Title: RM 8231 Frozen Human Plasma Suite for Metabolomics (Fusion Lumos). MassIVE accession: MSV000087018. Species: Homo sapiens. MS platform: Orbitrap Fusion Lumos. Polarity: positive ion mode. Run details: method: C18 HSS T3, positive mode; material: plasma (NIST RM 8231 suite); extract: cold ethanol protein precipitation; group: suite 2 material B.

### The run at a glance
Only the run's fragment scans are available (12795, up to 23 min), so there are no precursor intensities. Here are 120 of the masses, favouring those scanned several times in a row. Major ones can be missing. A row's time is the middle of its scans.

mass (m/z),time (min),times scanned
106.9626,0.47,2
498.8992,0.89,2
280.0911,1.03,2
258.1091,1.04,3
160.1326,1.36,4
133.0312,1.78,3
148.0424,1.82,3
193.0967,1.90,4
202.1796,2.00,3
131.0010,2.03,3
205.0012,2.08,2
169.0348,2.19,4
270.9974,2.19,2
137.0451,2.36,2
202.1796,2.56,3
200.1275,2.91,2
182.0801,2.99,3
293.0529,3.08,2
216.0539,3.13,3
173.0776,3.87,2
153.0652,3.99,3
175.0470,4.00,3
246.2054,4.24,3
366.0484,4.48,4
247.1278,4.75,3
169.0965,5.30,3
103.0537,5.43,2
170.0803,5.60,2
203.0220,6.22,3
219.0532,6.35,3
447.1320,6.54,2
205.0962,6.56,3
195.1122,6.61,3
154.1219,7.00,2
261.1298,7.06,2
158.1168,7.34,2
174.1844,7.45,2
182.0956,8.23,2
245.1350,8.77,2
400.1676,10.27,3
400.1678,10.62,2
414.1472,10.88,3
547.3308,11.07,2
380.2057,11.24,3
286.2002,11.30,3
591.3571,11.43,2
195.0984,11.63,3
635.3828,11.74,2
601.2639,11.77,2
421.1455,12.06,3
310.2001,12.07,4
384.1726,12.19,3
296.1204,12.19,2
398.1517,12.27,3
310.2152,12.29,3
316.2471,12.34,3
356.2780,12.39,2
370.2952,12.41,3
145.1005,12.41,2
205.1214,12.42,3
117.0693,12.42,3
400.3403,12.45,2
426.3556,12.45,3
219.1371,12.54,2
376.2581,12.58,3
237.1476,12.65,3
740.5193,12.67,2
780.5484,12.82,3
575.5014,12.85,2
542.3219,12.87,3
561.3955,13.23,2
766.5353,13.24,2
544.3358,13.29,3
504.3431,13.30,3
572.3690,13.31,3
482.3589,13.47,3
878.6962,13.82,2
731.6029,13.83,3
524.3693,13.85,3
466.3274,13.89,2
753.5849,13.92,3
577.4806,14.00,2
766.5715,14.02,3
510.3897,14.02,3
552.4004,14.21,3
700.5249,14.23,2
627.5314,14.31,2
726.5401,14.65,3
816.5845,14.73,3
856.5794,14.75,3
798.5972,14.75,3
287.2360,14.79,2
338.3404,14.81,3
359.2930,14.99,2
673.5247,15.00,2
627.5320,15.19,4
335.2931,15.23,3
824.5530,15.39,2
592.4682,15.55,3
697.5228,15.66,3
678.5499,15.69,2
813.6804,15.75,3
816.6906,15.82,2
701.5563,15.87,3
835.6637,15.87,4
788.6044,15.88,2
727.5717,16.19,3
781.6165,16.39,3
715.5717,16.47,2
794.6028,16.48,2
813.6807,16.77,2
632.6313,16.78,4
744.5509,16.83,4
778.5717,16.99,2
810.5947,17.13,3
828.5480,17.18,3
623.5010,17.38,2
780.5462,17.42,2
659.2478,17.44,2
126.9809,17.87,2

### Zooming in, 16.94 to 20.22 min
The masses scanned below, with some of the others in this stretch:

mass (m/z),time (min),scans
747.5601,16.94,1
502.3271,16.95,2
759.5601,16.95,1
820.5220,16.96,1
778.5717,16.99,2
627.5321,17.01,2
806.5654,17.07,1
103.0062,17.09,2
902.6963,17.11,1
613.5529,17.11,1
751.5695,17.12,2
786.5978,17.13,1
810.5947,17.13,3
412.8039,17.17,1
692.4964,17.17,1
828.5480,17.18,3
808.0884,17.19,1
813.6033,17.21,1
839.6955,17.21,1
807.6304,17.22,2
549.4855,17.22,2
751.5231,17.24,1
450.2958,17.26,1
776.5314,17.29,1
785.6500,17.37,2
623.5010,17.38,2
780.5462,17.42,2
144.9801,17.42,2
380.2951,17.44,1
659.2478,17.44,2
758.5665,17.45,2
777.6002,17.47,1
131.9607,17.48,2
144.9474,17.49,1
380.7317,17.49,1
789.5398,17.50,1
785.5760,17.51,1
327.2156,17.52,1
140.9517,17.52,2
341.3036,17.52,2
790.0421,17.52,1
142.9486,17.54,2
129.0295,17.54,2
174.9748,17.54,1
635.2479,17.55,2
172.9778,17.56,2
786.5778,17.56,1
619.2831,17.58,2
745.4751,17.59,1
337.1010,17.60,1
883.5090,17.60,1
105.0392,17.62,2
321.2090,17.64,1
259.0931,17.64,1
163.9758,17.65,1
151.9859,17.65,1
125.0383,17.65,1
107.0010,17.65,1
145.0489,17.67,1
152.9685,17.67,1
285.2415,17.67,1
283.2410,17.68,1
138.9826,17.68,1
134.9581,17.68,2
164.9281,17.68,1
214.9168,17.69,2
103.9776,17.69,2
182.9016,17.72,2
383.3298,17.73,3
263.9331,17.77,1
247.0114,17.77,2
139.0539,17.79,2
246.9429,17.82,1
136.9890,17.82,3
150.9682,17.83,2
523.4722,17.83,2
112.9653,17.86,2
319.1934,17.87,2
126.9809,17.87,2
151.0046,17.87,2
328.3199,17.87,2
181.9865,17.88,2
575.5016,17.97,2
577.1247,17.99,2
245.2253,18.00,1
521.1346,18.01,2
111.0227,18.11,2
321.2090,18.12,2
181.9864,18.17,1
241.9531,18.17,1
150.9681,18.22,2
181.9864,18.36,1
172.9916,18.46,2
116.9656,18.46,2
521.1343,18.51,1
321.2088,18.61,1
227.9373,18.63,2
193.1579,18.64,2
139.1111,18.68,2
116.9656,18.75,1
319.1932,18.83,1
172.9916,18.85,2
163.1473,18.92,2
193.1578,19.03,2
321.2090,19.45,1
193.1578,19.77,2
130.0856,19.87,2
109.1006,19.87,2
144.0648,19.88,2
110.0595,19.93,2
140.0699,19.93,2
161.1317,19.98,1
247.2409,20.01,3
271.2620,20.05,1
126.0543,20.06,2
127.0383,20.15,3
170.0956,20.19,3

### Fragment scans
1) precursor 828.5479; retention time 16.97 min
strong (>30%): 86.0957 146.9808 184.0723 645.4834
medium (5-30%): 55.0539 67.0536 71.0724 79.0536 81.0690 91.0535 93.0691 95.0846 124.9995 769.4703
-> Likely formula C46H80NO8P ([M+Na]+, ion C46H80NNaO8P+). Likely class: Glycerophospholipids.
Peak assignments:
- 55.0539 C4H7+
- 67.0536 C5H7+
- 79.0536 C6H7+
- 81.0690 C6H9+
- 86.0957 C5H12N+
- 91.0535 C7H7+
- 93.0691 C7H9+
- 95.0846 C7H11+
- 146.9808 C2H5NaO4P+
- 645.4834 C43H65O4+
- 769.4703 C43H71NaO8P+ (loss of C3H9N)

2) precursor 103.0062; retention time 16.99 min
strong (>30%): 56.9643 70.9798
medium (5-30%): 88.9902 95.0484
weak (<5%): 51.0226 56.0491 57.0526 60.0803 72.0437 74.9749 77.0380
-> Likely calcium adduct ion: CaC2H7O2+.

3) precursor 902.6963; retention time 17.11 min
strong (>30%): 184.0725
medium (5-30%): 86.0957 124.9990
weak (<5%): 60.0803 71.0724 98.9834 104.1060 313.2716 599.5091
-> Likely formula C54H96NO7P ([M+H]+, ion C54H97NO7P+).
Peak assignments:
- 86.0957 C5H12N+
- 124.9990 C2H6O4P+
- 184.0725 C5H15NO4P+

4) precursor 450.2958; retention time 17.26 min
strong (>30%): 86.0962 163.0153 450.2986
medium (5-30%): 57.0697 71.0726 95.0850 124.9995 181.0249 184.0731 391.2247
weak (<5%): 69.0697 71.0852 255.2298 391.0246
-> Small ions: 95.0850 C7H11+, 86.0962 C5H12N+, 71.0852 C5H11+, 57.0697 C4H9+.

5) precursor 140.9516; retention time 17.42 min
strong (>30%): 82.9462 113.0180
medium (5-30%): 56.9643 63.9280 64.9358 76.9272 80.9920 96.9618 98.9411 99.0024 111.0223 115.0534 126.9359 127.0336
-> Mass differences fit C2H2O to 98.9411, CO2 to 96.9618.

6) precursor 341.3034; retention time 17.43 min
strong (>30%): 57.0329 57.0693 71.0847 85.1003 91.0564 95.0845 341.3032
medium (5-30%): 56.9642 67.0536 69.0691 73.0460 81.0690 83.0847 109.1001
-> Likely the lipid MG 18:0 (C21H42O4, [M+H-H2O]+).
Peak assignments:
- 57.0329 C3H5O+
- 57.0693 C4H9+
- 67.0536 C5H7+
- 69.0691 C5H9+
- 71.0847 C5H11+
- 81.0690 C6H9+
- 83.0847 C6H11+
- 85.1003 C6H13+
- 95.0845 C7H11+
- 109.1001 C8H13+
- 341.3032 C21H41O3+ precursor

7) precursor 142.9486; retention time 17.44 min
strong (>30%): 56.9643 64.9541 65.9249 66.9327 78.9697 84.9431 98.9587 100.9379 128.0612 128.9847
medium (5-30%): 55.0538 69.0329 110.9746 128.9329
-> Mass differences fit C2H2O to 100.9379, CO2 to 98.9587.

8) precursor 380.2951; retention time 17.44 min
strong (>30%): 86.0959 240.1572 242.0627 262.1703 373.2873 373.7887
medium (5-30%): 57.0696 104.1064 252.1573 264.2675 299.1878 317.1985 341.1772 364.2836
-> Small ions: 104.1064 C5H14NO+, 86.0959 C5H12N+, 57.0696 C4H9+. Often a marker: 104.1064 (choline); isomers are possible.

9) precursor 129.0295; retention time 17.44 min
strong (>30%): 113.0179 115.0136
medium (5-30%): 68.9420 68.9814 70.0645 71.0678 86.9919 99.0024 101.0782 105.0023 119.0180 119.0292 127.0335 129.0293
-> Likely magnesium adduct ion: MgC6H5N2+.

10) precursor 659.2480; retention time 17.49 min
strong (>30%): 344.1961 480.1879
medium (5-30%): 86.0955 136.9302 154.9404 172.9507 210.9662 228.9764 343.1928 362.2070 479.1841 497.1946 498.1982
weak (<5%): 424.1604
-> Mass differences fit C6H12O6 to 479.1841. Small ions: 86.0955 C5H12N+.

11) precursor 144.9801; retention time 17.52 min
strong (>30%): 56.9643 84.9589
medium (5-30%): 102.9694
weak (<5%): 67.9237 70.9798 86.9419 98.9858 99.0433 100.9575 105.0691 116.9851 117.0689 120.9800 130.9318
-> Reads as inorganic or metal-containing ion.

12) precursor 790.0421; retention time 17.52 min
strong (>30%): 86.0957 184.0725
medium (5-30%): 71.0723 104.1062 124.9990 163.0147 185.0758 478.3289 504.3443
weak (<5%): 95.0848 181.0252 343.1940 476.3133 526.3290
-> Small ions: 104.1062 C5H14NO+, 86.0957 C5H12N+.

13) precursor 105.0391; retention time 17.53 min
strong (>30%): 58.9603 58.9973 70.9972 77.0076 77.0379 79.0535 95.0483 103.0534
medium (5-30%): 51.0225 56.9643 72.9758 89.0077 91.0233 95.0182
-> Mass differences fit C2H4 to 77.0076, C2H6O to 58.9973.

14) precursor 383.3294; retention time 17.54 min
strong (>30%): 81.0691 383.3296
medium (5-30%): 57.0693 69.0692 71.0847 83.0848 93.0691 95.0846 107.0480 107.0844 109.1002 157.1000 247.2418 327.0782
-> [M+H]+ of C27H42O; a weak lead is 3,5-cholestadien-7-one, CC(C)CCCC(C)C1CCC2C3C(=O)C=C4C=CCCC4(C)C3CCC12C or something close to it. Likely class: Steroids and steroid derivatives.
Ranked candidates for C27H42O [M+H]+:
- 3,5-cholestadien-7-one, CC(C)CCCC(C)C1CCC2C3C(=O)C=C4C=CCCC4(C)C3CCC12C (0.41)
- CC(C)CCCC(C)C1CCC2C3=CC=C4CC(=O)CCC4(C)C3CCC21C (0.20)
- CC(C)CCCC(C)C1CCC2C3=CC(=O)C4CC=CCC4(C)C3CCC21C (0.06)
- not listed (0.33)
Peak assignments:
- 57.0693 C4H9+
- 69.0692 C5H9+
- 71.0847 C5H11+
- 81.0691 C6H9+
- 83.0848 C6H11+
- 93.0691 C7H9+
- 95.0846 C7H11+
- 107.0480 C7H7O+
- 107.0844 C8H11+
- 109.1002 C8H13+
- 157.1000 C12H13+
- 383.3296 C27H43O+ precursor

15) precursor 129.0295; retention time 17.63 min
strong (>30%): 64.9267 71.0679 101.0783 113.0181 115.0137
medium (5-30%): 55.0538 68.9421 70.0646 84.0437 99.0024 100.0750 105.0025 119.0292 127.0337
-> Likely magnesium adduct ion: MgC6H5N2+.

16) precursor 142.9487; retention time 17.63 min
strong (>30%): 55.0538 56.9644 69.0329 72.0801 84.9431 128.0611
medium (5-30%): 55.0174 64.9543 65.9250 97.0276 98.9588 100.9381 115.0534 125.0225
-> Mass differences fit C2H2O to 100.9381, CO2 to 98.9588.

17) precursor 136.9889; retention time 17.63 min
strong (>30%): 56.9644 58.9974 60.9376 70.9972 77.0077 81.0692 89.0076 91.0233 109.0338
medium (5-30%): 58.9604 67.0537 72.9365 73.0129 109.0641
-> Likely iron adduct ion: FeC2H9O3+. This scan alone may not settle the call.

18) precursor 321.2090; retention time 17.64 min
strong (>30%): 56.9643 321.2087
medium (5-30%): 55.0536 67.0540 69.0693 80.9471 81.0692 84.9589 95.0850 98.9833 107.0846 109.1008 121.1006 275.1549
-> Small ions: 121.1006 C9H13+, 109.1008 C8H13+, 107.0846 C8H11+, 95.0850 C7H11+, 81.0692 C6H9+, 69.0693 C5H9+, 67.0540 C5H7+, 55.0536 C4H7+.

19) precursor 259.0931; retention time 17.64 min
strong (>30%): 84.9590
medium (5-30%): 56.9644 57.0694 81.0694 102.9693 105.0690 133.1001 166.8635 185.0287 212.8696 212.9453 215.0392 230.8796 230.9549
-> Ion formula probably C13H16NaO4+. The call may need more than this one scan. Some main peaks are unassigned, so the spectrum may be mixed.

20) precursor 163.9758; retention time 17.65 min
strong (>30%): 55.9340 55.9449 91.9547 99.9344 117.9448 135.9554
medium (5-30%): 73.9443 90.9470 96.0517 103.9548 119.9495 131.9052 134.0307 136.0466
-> Reads as inorganic or metal-containing ion.

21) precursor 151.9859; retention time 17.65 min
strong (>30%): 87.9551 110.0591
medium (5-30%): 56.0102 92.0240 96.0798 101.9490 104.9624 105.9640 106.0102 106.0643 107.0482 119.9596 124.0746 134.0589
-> Mass differences fit CH4O to 119.9596.

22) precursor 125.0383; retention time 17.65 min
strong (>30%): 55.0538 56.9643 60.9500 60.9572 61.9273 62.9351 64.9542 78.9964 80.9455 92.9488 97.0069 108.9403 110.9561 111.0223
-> Mass differences fit C2H4 to 97.0069, C2H6O to 78.9964.

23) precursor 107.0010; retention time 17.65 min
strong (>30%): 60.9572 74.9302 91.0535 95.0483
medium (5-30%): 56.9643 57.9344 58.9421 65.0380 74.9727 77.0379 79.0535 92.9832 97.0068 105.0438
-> Unknown.

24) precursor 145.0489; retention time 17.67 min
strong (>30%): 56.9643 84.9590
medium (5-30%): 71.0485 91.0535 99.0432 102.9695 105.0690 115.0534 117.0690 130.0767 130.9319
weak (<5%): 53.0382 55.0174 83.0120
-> Ion formula C6H9O4+; adduct and structure open. This scan alone may not settle the call. Some main peaks are unassigned, so the spectrum may be mixed.

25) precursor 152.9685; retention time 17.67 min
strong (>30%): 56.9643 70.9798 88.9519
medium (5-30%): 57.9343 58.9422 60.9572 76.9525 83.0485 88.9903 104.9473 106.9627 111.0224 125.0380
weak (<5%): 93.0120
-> Mass differences fit CH2O2 to 106.9627, CH2O2 + H2O to 88.9519.

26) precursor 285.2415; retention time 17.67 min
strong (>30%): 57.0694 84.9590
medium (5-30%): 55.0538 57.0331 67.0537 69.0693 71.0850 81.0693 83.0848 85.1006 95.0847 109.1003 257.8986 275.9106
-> Ion formula C17H33O3+; adduct and structure open.
Peak assignments:
- 55.0538 C4H7+
- 57.0331 C3H5O+
- 57.0694 C4H9+
- 67.0537 C5H7+
- 69.0693 C5H9+
- 71.0850 C5H11+
- 81.0693 C6H9+
- 83.0848 C6H11+
- 85.1006 C6H13+
- 95.0847 C7H11+
- 109.1003 C8H13+

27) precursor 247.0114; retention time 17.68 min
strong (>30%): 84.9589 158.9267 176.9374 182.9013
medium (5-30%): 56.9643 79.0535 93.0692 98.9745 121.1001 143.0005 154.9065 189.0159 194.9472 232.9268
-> Likely calcium adduct ion: CaC7H11O7+.

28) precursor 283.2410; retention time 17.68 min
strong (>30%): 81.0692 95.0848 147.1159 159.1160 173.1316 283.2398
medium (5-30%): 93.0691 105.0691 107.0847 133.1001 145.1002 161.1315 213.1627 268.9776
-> Ion formula probably C21H31+.
Peak assignments:
- 81.0692 C6H9+
- 93.0691 C7H9+
- 95.0848 C7H11+
- 105.0691 C8H9+
- 107.0847 C8H11+
- 133.1001 C10H13+
- 145.1002 C11H13+
- 147.1159 C11H15+
- 159.1160 C12H15+
- 161.1315 C12H17+
- 173.1316 C13H17+
- 213.1627 C16H21+ (loss of C5H10)
- 283.2398 C21H31+ precursor

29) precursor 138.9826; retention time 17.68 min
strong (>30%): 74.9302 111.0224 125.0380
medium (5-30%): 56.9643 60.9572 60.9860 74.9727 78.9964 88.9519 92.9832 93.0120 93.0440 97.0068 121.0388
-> No confident match or formula.

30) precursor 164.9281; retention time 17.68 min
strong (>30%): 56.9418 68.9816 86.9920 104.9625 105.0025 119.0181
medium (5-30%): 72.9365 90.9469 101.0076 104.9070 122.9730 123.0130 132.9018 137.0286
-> Mass differences fit CH4O to 132.9018, C2H4O2 to 104.9070.

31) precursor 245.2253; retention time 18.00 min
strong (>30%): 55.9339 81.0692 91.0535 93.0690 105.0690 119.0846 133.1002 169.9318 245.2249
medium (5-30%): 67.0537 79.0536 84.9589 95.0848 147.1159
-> Ion formula C18H29+; adduct and structure open.
Ranked candidates for C18H30O [M+H-H2O]+:
- octadeca-7,9,12,15-tetraen-6-ol, CCC=CCC=CCC=CC=CC(O)CCCCC (0.25)
- octadeca-3,6,10,12-tetraen-9-ol, CCC=CCC=CCC(O)C=CC=CCCCCC (0.06)
- octadeca-4,6,9,12-tetraen-3-ol, CCCCCC=CCC=CCC=CC=CC(O)CC (0.04)
- not listed (0.65)
Peak assignments:
- 67.0537 C5H7+
- 79.0536 C6H7+
- 81.0692 C6H9+
- 91.0535 C7H7+
- 93.0690 C7H9+
- 95.0848 C7H11+
- 105.0690 C8H9+
- 119.0846 C9H11+
- 133.1002 C10H13+
- 147.1159 C11H15+ (loss of C7H14)
- 245.2249 C18H29+ precursor

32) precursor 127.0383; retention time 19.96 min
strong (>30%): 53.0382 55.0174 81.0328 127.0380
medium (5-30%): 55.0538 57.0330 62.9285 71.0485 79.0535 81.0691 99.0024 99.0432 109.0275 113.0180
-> Ion formula C6H7O3+; adduct and structure open.
Peak assignments:
- 53.0382 C4H5+ (loss of C2H2O3)
- 55.0174 C3H3O+ (loss of C3H4O2)
- 55.0538 C4H7+ (loss of C2O3)
- 57.0330 C3H5O+ (loss of C3H2O2)
- 71.0485 C4H7O+ (loss of C2O2)
- 81.0328 C5H5O+ (loss of CH2O2)
- 99.0432 C5H7O2+ (loss of CO)
- 109.0275 C6H5O2+ (loss of H2O)
- 127.0380 C6H7O3+ precursor

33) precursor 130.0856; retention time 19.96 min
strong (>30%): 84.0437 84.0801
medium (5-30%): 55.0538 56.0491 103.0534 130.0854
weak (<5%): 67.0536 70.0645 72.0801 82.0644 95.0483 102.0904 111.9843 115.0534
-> Ion formula C6H12NO2+; adduct and structure open.
Peak assignments:
- 55.0538 C4H7+ (loss of C2H5NO2)
- 56.0491 C3H6N+ (loss of C3H6O2)
- 72.0801 C4H10N+ (loss of C2H2O2)
- 84.0437 C4H6NO+ (loss of C2H6O)
- 84.0801 C5H10N+ (loss of CH2O2)
- 130.0854 C6H12NO2+ precursor

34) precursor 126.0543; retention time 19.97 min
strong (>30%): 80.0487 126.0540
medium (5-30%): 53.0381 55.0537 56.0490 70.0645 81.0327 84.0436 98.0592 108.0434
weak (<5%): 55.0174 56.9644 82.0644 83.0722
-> Likely formula C6H7NO2 ([M+H]+, ion C6H8NO2+).
Ranked candidates for C6H7NO2 [M+H]+:
- 4-Aminocatechol, Nc1ccc(O)c(O)c1 (0.08)
- 4-iminocyclohexa-1,5-diene-1,3-diol, N=C1C=CC(O)=CC1O (0.04)
- 3-aminobenzene-1,2-diol, Nc1cccc(O)c1O (0.03)
- not listed (0.85)
Peak assignments:
- 53.0381 C4H5+ (loss of C2H3NO2)
- 55.0174 C3H3O+ (loss of C3H5NO)
- 55.0537 C4H7+ (loss of C2HNO2)
- 56.0490 C3H6N+ (loss of C3H2O2)
- 70.0645 C4H8N+ (loss of C2O2)
- 80.0487 C5H6N+ (loss of CH2O2)
- 81.0327 C5H5O+ (loss of CH3NO)
- 82.0644 C5H8N+ (loss of CO2)
- 84.0436 C4H6NO+ (loss of C2H2O)
- 98.0592 C5H8NO+ (loss of CO)
- 108.0434 C6H6NO+ (loss of H2O)
- 126.0540 C6H8NO2+ precursor

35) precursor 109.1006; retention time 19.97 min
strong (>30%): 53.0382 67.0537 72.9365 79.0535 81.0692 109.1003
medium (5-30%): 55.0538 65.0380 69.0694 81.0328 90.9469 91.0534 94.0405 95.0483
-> Ion formula C8H13+; adduct and structure open. May be an in-source fragment.
Peak assignments:
- 53.0382 C4H5+ (loss of C4H8)
- 55.0538 C4H7+ (loss of C4H6)
- 65.0380 C5H5+ (loss of C3H8)
- 67.0537 C5H7+ (loss of C3H6)
- 69.0694 C5H9+ (loss of C3H4)
- 79.0535 C6H7+ (loss of C2H6)
- 81.0692 C6H9+ (loss of C2H4)
- 109.1003 C8H13+ precursor

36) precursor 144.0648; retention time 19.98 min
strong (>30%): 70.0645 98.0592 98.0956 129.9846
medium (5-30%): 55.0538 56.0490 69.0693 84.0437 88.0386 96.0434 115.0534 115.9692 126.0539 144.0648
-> Ion formula C6H10NO3+; adduct and structure open.
Peak assignments:
- 55.0538 C4H7+ (loss of C2H3NO3)
- 56.0490 C3H6N+ (loss of C3H4O3)
- 69.0693 C5H9+ (loss of CHNO3)
- 70.0645 C4H8N+ (loss of C2H2O3)
- 84.0437 C4H6NO+ (loss of C2H4O2)
- 88.0386 C3H6NO2+ (loss of C3H4O)
- 96.0434 C5H6NO+ (loss of CH4O2)
- 98.0592 C5H8NO+ (loss of CH2O2)
- 126.0539 C6H8NO2+ (loss of H2O)
- 144.0648 C6H10NO3+ precursor

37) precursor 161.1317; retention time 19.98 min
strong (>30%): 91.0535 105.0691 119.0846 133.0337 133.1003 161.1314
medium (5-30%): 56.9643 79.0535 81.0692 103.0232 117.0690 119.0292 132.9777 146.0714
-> Ion formula C12H17+; adduct and structure open.
Peak assignments:
- 79.0535 C6H7+ (loss of C6H10)
- 81.0692 C6H9+ (loss of C6H8)
- 91.0535 C7H7+ (loss of C5H10)
- 105.0691 C8H9+ (loss of C4H8)
- 117.0690 C9H9+ (loss of C3H8)
- 119.0846 C9H11+ (loss of C3H6)
- 133.1003 C10H13+ (loss of C2H4)
- 161.1314 C12H17+ precursor

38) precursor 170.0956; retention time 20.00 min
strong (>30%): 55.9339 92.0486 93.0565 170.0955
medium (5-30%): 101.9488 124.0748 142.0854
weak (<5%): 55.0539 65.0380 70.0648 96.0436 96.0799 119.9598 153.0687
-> Ion formula C12H12N+; adduct and structure open. Likely class: Benzene and substituted derivatives.
Peak assignments:
- 55.0539 C4H7+
- 65.0380 C5H5+
- 70.0648 C4H8N+
- 92.0486 C6H6N+ (loss of C6H6)
- 93.0565 C6H7N+•
- 153.0687 C12H9+ (loss of NH3)
- 170.0955 C12H12N+ precursor

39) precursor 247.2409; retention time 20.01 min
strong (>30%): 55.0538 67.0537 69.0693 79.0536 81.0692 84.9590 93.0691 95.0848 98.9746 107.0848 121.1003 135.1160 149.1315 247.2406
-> Ion formula C18H31+; adduct and structure open.
Peak assignments:
- 55.0538 C4H7+
- 67.0537 C5H7+
- 69.0693 C5H9+
- 79.0536 C6H7+
- 81.0692 C6H9+
- 93.0691 C7H9+
- 95.0848 C7H11+
- 107.0848 C8H11+
- 121.1003 C9H13+
- 135.1160 C10H15+
- 149.1315 C11H17+ (loss of C7H14)
- 247.2406 C18H31+ precursor

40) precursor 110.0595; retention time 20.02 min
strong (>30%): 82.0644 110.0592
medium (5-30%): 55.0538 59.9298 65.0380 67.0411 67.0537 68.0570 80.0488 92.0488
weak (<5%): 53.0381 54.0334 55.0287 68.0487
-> Ion formula C6H8NO+; adduct and structure open. May be an in-source fragment.
Peak assignments:
- 53.0381 C4H5+ (loss of C2H3NO)
- 54.0334 C3H4N+ (loss of C3H4O)
- 55.0538 C4H7+ (loss of C2HNO)
- 65.0380 C5H5+ (loss of CH3NO)
- 67.0537 C5H7+ (loss of HNCO)
- 68.0487 C4H6N+ (loss of C2H2O)
- 80.0488 C5H6N+ (loss of CH2O)
- 82.0644 C5H8N+ (loss of CO)
- 92.0488 C6H6N+ (loss of H2O)
- 110.0592 C6H8NO+ precursor

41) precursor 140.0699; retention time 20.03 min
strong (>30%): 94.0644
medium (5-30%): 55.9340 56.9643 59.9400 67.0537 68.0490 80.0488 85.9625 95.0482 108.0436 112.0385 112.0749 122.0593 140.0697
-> Ion formula C7H10NO2+; adduct and structure open.
Ranked candidates:
- deferiprone, Cc1c(O)c(=O)ccn1C as [M+H]+ (0.07)
- 5-(hydroxymethyl)-1-methylpyrrole-2-carbaldehyde, Cn1c(C=O)ccc1CO as [M+H]+ (0.06)
- 1,4-dimethylpyridin-1-ium-2,3-diol, Cc1cc[n+](C)c(O)c1O as [M+H]+ (0.03)
- not listed (0.84)
Peak assignments:
- 67.0537 C5H7+ (loss of C2H3NO2)
- 68.0490 C4H6N+ (loss of C3H4O2)
- 80.0488 C5H6N+ (loss of C2H4O2)
- 94.0644 C6H8N+ (loss of CH2O2)
- 95.0482 C6H7O+ (loss of CH3NO)
- 108.0436 C6H6NO+ (loss of CH4O)
- 112.0385 C5H6NO2+ (loss of C2H4)
- 112.0749 C6H10NO+ (loss of CO)
- 122.0593 C7H8NO+ (loss of H2O)
- 140.0697 C7H10NO2+ precursor

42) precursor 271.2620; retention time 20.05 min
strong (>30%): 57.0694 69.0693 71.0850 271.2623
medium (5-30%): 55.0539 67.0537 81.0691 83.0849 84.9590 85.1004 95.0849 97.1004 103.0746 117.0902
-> Likely formula C17H34O2 ([M+H]+, ion C17H35O2+). Likely class: Fatty Acyls.
Ranked candidates for C17H34O2 [M+H]+:
- Methyl hexadecanoate, CCCCCCCCCCCCCCCC(=O)OC (0.37)
- not listed (0.63)
Peak assignments:
- 55.0539 C4H7+
- 57.0694 C4H9+
- 67.0537 C5H7+
- 69.0693 C5H9+
- 71.0850 C5H11+
- 81.0691 C6H9+
- 83.0849 C6H11+
- 85.1004 C6H13+
- 95.0849 C7H11+
- 97.1004 C7H13+
- 103.0746 C5H11O2+
- 117.0902 C6H13O2+
- 271.2623 C17H35O2+ precursor

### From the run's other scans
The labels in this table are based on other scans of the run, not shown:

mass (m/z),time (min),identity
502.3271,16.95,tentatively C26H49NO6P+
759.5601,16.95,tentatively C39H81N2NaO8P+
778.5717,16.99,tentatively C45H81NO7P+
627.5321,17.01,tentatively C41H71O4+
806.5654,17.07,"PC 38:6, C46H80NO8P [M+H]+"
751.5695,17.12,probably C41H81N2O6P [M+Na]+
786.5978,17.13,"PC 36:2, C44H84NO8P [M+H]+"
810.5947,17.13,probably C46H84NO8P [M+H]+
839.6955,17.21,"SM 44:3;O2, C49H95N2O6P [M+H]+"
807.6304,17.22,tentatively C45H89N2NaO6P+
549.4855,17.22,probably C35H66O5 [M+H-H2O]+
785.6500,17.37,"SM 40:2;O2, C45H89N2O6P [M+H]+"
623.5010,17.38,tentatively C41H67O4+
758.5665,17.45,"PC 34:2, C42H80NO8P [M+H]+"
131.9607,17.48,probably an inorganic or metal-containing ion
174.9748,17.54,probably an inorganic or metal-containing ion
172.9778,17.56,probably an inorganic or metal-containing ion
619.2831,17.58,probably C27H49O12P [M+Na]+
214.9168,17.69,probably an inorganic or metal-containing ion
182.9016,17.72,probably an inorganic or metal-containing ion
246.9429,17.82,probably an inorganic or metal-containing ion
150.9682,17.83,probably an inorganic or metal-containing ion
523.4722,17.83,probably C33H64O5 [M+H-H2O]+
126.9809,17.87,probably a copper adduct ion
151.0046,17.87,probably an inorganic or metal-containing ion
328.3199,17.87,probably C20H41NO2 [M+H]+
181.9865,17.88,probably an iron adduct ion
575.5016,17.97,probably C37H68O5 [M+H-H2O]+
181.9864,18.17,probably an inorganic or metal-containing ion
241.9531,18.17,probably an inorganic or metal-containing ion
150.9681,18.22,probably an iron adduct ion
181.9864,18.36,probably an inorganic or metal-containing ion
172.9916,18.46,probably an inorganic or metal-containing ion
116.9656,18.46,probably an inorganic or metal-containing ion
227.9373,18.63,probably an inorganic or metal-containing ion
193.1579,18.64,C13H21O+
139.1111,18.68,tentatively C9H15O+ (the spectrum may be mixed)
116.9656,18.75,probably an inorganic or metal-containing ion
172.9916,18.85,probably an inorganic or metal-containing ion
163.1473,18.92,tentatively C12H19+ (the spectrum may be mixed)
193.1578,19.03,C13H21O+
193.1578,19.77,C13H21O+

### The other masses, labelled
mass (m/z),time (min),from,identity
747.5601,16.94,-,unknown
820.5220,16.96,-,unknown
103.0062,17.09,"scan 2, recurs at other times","probably a calcium adduct ion (perhaps background, or a peak's tail)"
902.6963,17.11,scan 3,probably C54H96NO7P [M+H]+
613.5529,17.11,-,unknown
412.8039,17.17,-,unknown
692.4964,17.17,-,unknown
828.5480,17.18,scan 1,probably C46H80NO8P [M+Na]+
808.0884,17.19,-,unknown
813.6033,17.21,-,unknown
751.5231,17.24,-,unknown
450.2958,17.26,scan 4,unknown
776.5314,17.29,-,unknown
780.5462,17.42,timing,probably [M+Na]+ of the molecule that gives 758.5665 (PC 34:2)
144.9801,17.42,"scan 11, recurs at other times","probably an inorganic or metal-containing ion (perhaps background, or a peak's tail)"
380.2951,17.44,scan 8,unknown
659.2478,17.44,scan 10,unknown
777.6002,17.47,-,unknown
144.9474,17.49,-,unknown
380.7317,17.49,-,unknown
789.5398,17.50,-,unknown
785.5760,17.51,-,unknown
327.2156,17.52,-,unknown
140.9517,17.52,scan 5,unknown
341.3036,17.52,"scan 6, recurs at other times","likely MG 18:0, C21H42O4 [M+H-H2O]+ (perhaps background, or a peak's tail)"
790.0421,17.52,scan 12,unknown
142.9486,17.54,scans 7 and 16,unknown
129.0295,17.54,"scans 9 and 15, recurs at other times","probably a magnesium adduct ion (perhaps background, or a peak's tail)"
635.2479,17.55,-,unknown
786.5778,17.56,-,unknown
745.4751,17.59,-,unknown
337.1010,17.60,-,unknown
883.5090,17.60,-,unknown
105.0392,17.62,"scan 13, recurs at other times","unknown (perhaps background, or a peak's tail)"
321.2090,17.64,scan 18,unknown
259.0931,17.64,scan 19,tentatively C13H16NaO4+ (the spectrum may be mixed)
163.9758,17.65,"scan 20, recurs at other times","probably an inorganic or metal-containing ion (perhaps background, or a peak's tail)"
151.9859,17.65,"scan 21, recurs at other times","unknown (perhaps background, or a peak's tail)"
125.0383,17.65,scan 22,unknown
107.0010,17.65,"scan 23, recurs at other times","unknown (perhaps background, or a peak's tail)"
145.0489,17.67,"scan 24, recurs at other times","probably C6H9O4+ (the spectrum may be mixed) (perhaps background, or a peak's tail)"
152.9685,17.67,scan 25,unknown
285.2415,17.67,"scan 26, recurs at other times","C17H33O3+ (perhaps background, or a peak's tail)"
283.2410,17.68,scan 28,tentatively C21H31+
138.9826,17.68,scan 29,unknown
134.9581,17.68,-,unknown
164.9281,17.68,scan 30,unknown
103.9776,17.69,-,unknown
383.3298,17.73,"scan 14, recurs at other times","tentatively 3,5-cholestadien-7-one or an isomer, C27H42O [M+H]+ (perhaps background, or a peak's tail)"
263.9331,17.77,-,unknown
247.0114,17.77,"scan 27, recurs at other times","probably a calcium adduct ion (perhaps background, or a peak's tail)"
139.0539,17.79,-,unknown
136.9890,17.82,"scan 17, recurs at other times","probably an iron adduct ion (perhaps background, or a peak's tail)"
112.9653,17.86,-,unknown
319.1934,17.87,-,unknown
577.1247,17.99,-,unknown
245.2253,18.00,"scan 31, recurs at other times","C18H29+ (perhaps background, or a peak's tail)"
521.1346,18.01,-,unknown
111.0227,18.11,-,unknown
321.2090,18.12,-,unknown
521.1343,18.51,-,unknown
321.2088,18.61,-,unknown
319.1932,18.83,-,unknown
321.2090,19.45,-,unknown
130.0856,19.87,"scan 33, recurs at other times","C6H12NO2+ (perhaps background, or a peak's tail)"
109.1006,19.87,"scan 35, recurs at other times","C8H13+ (perhaps background, or a peak's tail)"
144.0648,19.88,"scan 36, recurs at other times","C6H10NO3+ (perhaps background, or a peak's tail)"
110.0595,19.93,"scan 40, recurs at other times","C6H8NO+ (perhaps background, or a peak's tail)"
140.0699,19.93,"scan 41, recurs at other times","C7H10NO2+ (perhaps background, or a peak's tail)"
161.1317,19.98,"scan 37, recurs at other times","C12H17+ (perhaps background, or a peak's tail)"
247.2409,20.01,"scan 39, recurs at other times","C18H31+ (perhaps background, or a peak's tail)"
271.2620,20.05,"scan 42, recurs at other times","probably C17H34O2 [M+H]+ (perhaps background, or a peak's tail)"
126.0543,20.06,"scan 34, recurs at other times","probably C6H7NO2 [M+H]+ (perhaps background, or a peak's tail)"
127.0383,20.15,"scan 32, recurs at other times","C6H7O3+ (perhaps background, or a peak's tail)"
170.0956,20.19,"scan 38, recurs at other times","C12H12N+ (perhaps background, or a peak's tail)"

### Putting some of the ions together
- At 17.45 min, 2 masses probably come from one molecule, PC 34:2 (C42H80NO8P): 758.5665 [M+H]+ and 780.5462 [M+Na]+.